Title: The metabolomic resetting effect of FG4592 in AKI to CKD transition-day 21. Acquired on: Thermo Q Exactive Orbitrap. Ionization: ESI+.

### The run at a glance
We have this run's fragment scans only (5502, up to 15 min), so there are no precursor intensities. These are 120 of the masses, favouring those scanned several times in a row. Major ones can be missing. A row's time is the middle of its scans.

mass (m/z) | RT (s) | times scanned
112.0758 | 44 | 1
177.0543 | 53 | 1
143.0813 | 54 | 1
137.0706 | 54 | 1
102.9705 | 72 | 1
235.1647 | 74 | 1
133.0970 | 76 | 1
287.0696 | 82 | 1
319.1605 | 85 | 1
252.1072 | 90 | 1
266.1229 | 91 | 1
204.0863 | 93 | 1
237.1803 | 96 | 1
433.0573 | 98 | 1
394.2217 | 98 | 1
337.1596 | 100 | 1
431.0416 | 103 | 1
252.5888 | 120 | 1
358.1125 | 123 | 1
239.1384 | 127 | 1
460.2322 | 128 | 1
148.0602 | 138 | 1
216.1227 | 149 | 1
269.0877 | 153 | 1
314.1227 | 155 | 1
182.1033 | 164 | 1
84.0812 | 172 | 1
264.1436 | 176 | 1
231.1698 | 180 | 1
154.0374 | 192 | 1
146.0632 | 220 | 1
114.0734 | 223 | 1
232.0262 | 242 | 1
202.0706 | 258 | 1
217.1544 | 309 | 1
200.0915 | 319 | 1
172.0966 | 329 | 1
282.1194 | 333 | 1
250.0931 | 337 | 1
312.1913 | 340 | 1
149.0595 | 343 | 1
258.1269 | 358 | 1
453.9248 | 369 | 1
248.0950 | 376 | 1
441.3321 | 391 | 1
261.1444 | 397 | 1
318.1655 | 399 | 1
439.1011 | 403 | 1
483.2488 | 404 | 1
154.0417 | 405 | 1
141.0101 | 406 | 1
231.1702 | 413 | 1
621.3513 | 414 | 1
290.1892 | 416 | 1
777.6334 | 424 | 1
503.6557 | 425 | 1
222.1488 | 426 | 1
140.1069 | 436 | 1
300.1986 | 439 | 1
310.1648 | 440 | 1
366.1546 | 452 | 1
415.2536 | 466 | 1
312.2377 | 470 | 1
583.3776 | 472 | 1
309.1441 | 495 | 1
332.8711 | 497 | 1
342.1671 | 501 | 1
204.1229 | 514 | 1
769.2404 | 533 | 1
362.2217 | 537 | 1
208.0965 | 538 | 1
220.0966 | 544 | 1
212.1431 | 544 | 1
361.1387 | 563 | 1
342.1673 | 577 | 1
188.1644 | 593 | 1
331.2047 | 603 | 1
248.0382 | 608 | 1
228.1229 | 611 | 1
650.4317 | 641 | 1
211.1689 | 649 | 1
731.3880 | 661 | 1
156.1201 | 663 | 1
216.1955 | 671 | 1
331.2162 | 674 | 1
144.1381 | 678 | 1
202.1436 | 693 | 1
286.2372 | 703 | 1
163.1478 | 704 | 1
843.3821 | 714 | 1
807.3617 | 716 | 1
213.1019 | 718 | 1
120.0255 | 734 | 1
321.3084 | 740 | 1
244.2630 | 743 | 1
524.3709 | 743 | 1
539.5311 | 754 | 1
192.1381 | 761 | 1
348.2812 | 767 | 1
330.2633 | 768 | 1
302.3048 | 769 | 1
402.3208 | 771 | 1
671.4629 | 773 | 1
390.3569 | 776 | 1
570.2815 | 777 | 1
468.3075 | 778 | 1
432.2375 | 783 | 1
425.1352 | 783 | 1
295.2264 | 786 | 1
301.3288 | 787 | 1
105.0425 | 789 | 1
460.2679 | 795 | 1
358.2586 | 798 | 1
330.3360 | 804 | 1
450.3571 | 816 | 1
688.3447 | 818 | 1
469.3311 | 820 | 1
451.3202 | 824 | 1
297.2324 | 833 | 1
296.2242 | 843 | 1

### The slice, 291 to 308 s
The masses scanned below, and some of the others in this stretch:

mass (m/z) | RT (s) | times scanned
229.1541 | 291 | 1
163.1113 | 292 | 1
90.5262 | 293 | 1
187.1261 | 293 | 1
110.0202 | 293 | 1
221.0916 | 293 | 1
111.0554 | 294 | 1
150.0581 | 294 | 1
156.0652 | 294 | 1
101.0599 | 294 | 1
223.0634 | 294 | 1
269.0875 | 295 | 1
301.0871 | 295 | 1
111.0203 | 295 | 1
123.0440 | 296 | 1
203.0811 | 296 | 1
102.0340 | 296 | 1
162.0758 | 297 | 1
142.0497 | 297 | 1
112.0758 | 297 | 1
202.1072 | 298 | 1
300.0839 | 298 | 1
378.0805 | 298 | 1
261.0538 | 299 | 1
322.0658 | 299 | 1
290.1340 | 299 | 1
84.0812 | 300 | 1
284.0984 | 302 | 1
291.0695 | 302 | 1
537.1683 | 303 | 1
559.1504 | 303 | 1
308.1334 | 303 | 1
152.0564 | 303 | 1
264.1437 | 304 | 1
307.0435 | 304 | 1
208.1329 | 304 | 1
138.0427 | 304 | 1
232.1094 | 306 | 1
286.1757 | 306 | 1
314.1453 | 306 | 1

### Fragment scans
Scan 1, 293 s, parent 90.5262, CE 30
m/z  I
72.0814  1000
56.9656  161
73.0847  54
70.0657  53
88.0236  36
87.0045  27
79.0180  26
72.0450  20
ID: No formula scored well. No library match. The spectrum may be mixed.

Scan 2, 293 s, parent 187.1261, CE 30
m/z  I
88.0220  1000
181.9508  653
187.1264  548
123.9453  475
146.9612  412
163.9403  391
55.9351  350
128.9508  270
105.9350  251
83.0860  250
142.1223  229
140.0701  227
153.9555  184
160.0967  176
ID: Small ions: 83.0860 C6H11+. No formula scored well. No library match. The spectrum may be mixed.

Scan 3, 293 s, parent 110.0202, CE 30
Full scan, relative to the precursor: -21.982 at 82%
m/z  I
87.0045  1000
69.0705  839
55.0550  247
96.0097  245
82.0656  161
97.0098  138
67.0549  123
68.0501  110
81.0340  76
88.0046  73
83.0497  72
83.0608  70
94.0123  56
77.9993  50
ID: No formula scored well. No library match.

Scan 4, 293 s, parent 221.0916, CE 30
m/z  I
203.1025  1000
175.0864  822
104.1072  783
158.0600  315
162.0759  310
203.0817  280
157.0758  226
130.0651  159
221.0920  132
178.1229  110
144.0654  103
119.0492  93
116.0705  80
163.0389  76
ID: C11H13N2O3+; most likely C11H12N2O3 as [M+H]+. No structure assigned. Some main peaks are unassigned, so the spectrum may be mixed. The spectrum may be mixed.

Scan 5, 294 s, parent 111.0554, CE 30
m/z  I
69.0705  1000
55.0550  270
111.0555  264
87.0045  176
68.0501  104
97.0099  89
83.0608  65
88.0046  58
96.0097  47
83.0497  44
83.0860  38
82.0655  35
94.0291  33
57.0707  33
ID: Ion formula probably C5H7N2O+. This spectrum alone may not be enough to confirm it. Some main peaks are unassigned, so the spectrum may be mixed. The spectrum may be mixed.

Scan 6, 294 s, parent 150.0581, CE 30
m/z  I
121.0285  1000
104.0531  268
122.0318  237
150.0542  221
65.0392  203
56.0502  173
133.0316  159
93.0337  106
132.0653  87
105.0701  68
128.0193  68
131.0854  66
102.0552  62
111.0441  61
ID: Small ions: 102.0552 C4H8NO2+. No formula scored well. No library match. The spectrum may be mixed.

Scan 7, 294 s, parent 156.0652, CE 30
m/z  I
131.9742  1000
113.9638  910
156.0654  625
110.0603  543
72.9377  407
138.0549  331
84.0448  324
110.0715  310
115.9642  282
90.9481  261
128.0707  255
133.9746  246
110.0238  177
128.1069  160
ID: Ion formula probably C7H10NO3+. This ion alone may not settle the call. The spectrum may be mixed.

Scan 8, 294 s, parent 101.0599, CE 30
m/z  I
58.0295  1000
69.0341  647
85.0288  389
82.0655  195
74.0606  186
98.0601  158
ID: C5H9O2+; most likely C5H8O2 as [M+H]+. No structure assigned. The spectrum may be mixed.

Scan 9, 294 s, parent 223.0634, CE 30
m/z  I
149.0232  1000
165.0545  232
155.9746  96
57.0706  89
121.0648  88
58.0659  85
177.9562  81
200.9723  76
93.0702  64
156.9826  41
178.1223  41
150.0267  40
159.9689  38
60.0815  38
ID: Small ions: 121.0648 C8H9O+, 93.0702 C7H9+, 58.0659 C3H8N+. No formula scored well. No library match. The spectrum may be mixed.

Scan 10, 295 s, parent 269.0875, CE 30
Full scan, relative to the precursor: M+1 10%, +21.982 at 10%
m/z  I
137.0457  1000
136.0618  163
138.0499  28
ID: Likely Inosine, O=c1nc[nH]c2c1ncn2C1OC(CO)C(O)C1O or a close isomer (C10H12N4O5, [M+H]+). Confidence 0.85.
Chance of each structure for C10H12N4O5 [M+H]+: Inosine, O=c1nc[nH]c2c1ncn2C1OC(CO)C(O)C1O, p=0.45 | something else, p=0.55
Peak formulas, by exact mass: 137.0457 C5H5N4O+ (C5H8O4 lost)

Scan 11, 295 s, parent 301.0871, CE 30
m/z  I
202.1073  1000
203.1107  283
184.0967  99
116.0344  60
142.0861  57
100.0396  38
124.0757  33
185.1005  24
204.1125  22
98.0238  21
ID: [M+H]+ of C9H18NO8P, probably Phosphopantothenic acid, CC(C)(COP(=O)(O)O)C(O)C(=O)NCCC(=O)O. The selected precursor is its M+1 isotope peak. Confidence 0.77. The spectrum may be mixed.

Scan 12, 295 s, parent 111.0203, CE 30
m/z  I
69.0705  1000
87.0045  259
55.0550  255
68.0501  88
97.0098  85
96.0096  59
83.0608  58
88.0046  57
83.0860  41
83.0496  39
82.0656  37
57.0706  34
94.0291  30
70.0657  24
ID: No formula scored well. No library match. The spectrum may be mixed.

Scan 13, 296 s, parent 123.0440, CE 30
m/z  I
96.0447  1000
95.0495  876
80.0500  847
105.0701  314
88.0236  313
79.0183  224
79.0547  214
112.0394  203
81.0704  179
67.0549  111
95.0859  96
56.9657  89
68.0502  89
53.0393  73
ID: Ion formula probably C7H7O2+. The spectrum may be mixed.

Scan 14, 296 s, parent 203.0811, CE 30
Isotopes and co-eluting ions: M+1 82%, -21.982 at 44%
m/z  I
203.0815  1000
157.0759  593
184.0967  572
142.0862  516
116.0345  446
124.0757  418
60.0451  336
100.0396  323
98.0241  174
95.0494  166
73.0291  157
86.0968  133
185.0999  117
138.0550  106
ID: Losses from the precursor: CH2O2 to 157.0759. Small ions: 157.0759 C10H9N2+, 124.0757 C7H10NO+, 100.0396 C4H6NO2+, 98.0241 C4H4NO2+, 95.0494 C6H7O+, 73.0291 C3H5O2+, 60.0451 C2H6NO+. No formula scored well. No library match.

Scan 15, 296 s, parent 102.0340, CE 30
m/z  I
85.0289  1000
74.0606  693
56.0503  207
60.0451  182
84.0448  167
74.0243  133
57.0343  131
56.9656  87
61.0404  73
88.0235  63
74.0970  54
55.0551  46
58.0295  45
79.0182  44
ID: No formula scored well. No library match. The spectrum may be mixed.

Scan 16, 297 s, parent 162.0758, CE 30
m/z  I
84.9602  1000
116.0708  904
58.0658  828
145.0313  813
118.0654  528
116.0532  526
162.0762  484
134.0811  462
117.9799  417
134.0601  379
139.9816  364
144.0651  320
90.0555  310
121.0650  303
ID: C6H12NO4+; most likely C6H11NO4 as [M+H]+. No structure assigned. The spectrum may be mixed.

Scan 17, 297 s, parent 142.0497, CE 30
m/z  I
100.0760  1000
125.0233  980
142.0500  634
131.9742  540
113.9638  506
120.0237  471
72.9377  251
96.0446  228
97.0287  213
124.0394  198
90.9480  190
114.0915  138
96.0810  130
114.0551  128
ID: The ion is C6H8NO3+. This ion alone may not settle the call. Some main peaks are unassigned, so the spectrum may be mixed. The spectrum may be mixed.

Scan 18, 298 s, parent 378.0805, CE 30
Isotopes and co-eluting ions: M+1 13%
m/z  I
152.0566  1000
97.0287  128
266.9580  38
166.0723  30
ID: Tentatively COC1C(COP(=O)(O)O)OC(n2cnc3c(=O)[nH]c(N)nc32)C1O or a related isomer (C11H16N5O8P, [M+H]+). Confidence 0.51.
Peak formulas, by exact mass: 152.0566 C5H6N5O+ | 97.0287 C5H5O2+

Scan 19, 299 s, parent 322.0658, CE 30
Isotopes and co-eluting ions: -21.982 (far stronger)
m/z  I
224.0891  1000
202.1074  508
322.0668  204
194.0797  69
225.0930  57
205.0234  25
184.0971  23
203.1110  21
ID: [M+Na]+ of C9H18NO8P, probably Phosphopantothenic acid, CC(C)(COP(=O)(O)O)C(O)C(=O)NCCC(=O)O. Confidence 0.79. Likely class: Carboxylic acids and derivatives.
Chance of each structure for C9H18NO8P [M+Na]+: Phosphopantothenic acid, CC(C)(COP(=O)(O)O)C(O)C(=O)NCCC(=O)O, p=0.79 | CC(C)(CO)C(O)C(=O)NCCC(=O)OP(=O)(O)O, p=0.03 | something else, p=0.18
Peak formulas, by exact mass: 322.0668 precursor | 224.0891 C9H15NNaO4+ (H3PO4 lost) | 194.0797 C8H13NNaO3+ (CH5O5P lost)

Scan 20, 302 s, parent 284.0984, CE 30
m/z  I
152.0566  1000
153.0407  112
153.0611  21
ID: Likely Guanosine, Nc1nc2c(ncn2C2OC(CO)C(O)C2O)c(=O)[nH]1 or a close isomer (C10H13N5O5, [M+H]+). Confidence 0.74. Likely class: Purine nucleosides.
Peak formulas, by exact mass: 153.0407 C5H5N4O2+ (C5H9NO3 lost) | 152.0566 C5H6N5O+ (C5H8O4 lost)

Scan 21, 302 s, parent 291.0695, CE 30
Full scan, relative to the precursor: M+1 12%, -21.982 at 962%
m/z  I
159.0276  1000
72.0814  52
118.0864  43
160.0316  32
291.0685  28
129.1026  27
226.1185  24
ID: [M+Na]+ of C10H12N4O5, probably Inosine, O=c1nc[nH]c2c1ncn2C1OC(CO)C(O)C1O. Confidence 0.72.
Chance of each structure for C10H12N4O5 [M+Na]+: Inosine, O=c1nc[nH]c2c1ncn2C1OC(CO)C(O)C1O, p=0.72 | Allopurinol riboside, OCC1OC(n2ncc3c(O)ncnc32)C(O)C1O, p=0.04 | something else, p=0.24
Peak formulas, by exact mass: 291.0685 precursor | 159.0276 C5H4N4NaO+ (C5H8O4 lost) | 72.0814 C4H10N+

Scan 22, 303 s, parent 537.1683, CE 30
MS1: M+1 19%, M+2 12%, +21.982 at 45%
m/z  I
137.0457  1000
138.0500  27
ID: Ion formula probably C20H25N8O10+. Confidence 0.80.
Peak formulas, by exact mass: 137.0457 C5H5N4O+

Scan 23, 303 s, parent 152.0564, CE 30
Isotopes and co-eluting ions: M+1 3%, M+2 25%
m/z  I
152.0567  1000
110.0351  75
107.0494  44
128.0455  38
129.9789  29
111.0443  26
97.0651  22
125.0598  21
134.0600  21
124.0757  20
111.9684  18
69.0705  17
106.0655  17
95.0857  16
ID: Ion formula probably C5H6N5O+.

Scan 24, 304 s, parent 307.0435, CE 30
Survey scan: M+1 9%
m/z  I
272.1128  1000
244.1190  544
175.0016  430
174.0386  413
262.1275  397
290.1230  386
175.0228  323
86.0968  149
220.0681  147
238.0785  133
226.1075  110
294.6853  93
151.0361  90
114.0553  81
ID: Comes out with scan 21, and together they fit one molecule, C10H12N4O5, as [M+Na]+ there and [M+K]+ here. That would make the ion C10H12KN4O5+.

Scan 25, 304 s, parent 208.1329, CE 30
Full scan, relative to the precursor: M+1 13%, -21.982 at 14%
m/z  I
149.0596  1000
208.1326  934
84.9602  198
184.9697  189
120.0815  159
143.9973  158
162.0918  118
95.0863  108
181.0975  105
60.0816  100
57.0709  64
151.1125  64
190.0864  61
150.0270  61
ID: The ion is C12H18NO2+. Confidence 0.93.
Peak formulas, by exact mass: 208.1326 precursor | 162.0918 C10H12NO+ (C2H6O lost) | 151.1125 C10H15O+ (C2H3NO lost) | 149.0596 C9H9O2+ (C3H9N lost) | 120.0815 C8H10N+ (C4H8O2 lost) | 95.0863 C7H11+ (C5H7NO2 lost) | 60.0816 C3H10N+ (C9H8O2 lost) | 57.0709 C4H9+ (C8H9NO2 lost)

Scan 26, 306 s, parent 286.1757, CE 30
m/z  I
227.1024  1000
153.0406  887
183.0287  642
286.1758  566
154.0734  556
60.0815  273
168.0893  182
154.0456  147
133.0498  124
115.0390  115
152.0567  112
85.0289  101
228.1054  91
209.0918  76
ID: Ion formula probably C13H24N3O4+. This ion alone may not settle the call. Confidence 0.68.
Peak formulas, by exact mass: 286.1758 precursor | 227.1024 C10H15N2O4+ (C3H9N lost) | 209.0918 C10H13N2O3+ | 168.0893 C8H12N2O2+• | 154.0734 C7H10N2O2+• | 133.0498 C5H9O4+ (C8H15N3 lost) | 115.0390 C5H7O3+ (C8H17N3O lost) | 85.0289 C4H5O2+ | 60.0815 C3H10N+

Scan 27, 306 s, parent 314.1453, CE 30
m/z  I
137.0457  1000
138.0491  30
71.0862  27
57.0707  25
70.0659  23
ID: Small ions: 137.0457 C5H5N4O+. Ranked ion formulas (unconfirmed): C12H20N5O5+, score 0.58. The first would be C12H19N5O5 as [M+H]+. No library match.

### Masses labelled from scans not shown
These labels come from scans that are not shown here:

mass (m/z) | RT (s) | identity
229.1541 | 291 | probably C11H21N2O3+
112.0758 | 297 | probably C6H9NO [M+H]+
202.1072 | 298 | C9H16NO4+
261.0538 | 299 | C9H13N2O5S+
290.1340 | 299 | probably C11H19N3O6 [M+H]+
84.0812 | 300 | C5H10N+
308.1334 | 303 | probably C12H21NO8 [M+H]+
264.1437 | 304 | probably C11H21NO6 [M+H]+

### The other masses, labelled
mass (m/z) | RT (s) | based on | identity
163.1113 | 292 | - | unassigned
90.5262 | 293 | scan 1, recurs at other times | unassigned (perhaps background, or a peak's tail)
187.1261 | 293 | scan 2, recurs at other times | unassigned (perhaps background, or a peak's tail)
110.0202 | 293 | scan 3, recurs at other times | unassigned (perhaps background, or a peak's tail)
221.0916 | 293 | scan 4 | probably C11H12N2O3 [M+H]+ (the spectrum may be mixed)
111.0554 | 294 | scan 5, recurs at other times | tentatively C5H7N2O+ (the spectrum may be mixed) (perhaps background, or a peak's tail)
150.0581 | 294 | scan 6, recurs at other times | unassigned (perhaps background, or a peak's tail)
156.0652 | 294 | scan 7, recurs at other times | tentatively C7H10NO3+ (the spectrum may be mixed) (perhaps background, or a peak's tail)
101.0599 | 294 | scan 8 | probably C5H8O2 [M+H]+ (the spectrum may be mixed)
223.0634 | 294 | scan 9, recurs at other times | unassigned (perhaps background, or a peak's tail)
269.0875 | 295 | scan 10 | likely Inosine or an isomer, C10H12N4O5 [M+H]+
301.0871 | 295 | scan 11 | perhaps an isotope peak of C9H19NO8P+
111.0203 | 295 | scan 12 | unassigned
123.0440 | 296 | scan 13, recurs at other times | tentatively C7H7O2+ (the spectrum may be mixed) (perhaps background, or a peak's tail)
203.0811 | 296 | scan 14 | unassigned
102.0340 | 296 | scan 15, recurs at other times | unassigned (perhaps background, or a peak's tail)
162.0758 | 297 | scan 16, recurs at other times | probably C6H11NO4 [M+H]+ (the spectrum may be mixed) (perhaps background, or a peak's tail)
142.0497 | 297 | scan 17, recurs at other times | probably C6H8NO3+ (the spectrum may be mixed) (perhaps background, or a peak's tail)
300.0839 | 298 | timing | probably [M+H]+ of the molecule that gives 322.0658 (likely Phosphopantothenic acid)
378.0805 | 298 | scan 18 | tentatively COC1C(COP(=O)(O)O)OC(n2cnc3c(=O)[nH]c(N)nc32)C1O or an isomer, C11H16N5O8P [M+H]+
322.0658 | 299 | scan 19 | likely Phosphopantothenic acid, C9H18NO8P [M+Na]+
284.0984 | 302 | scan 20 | likely Guanosine or an isomer, C10H13N5O5 [M+H]+
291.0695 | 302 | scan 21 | likely Inosine, C10H12N4O5 [M+Na]+
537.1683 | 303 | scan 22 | tentatively C20H25N8O10+
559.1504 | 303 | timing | probably [2M+Na]+ of the molecule that gives 291.0695 (likely Inosine)
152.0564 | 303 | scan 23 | tentatively C5H6N5O+
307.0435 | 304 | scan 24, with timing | probably [M+K]+ of the molecule that gives 291.0695 (likely Inosine)
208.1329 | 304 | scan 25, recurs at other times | C12H18NO2+ (perhaps background, or a peak's tail)
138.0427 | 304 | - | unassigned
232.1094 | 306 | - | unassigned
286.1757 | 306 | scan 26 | tentatively C13H24N3O4+
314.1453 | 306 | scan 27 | unassigned

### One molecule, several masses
- At 299 s, 2 masses probably come from one molecule, likely Phosphopantothenic acid (C9H18NO8P): 322.0658 [M+Na]+ and 300.0839 [M+H]+.
- At 302 s, 3 masses probably come from one molecule, likely Inosine (C10H12N4O5): 291.0695 [M+Na]+, 307.0435 [M+K]+ and 559.1504 [2M+Na]+.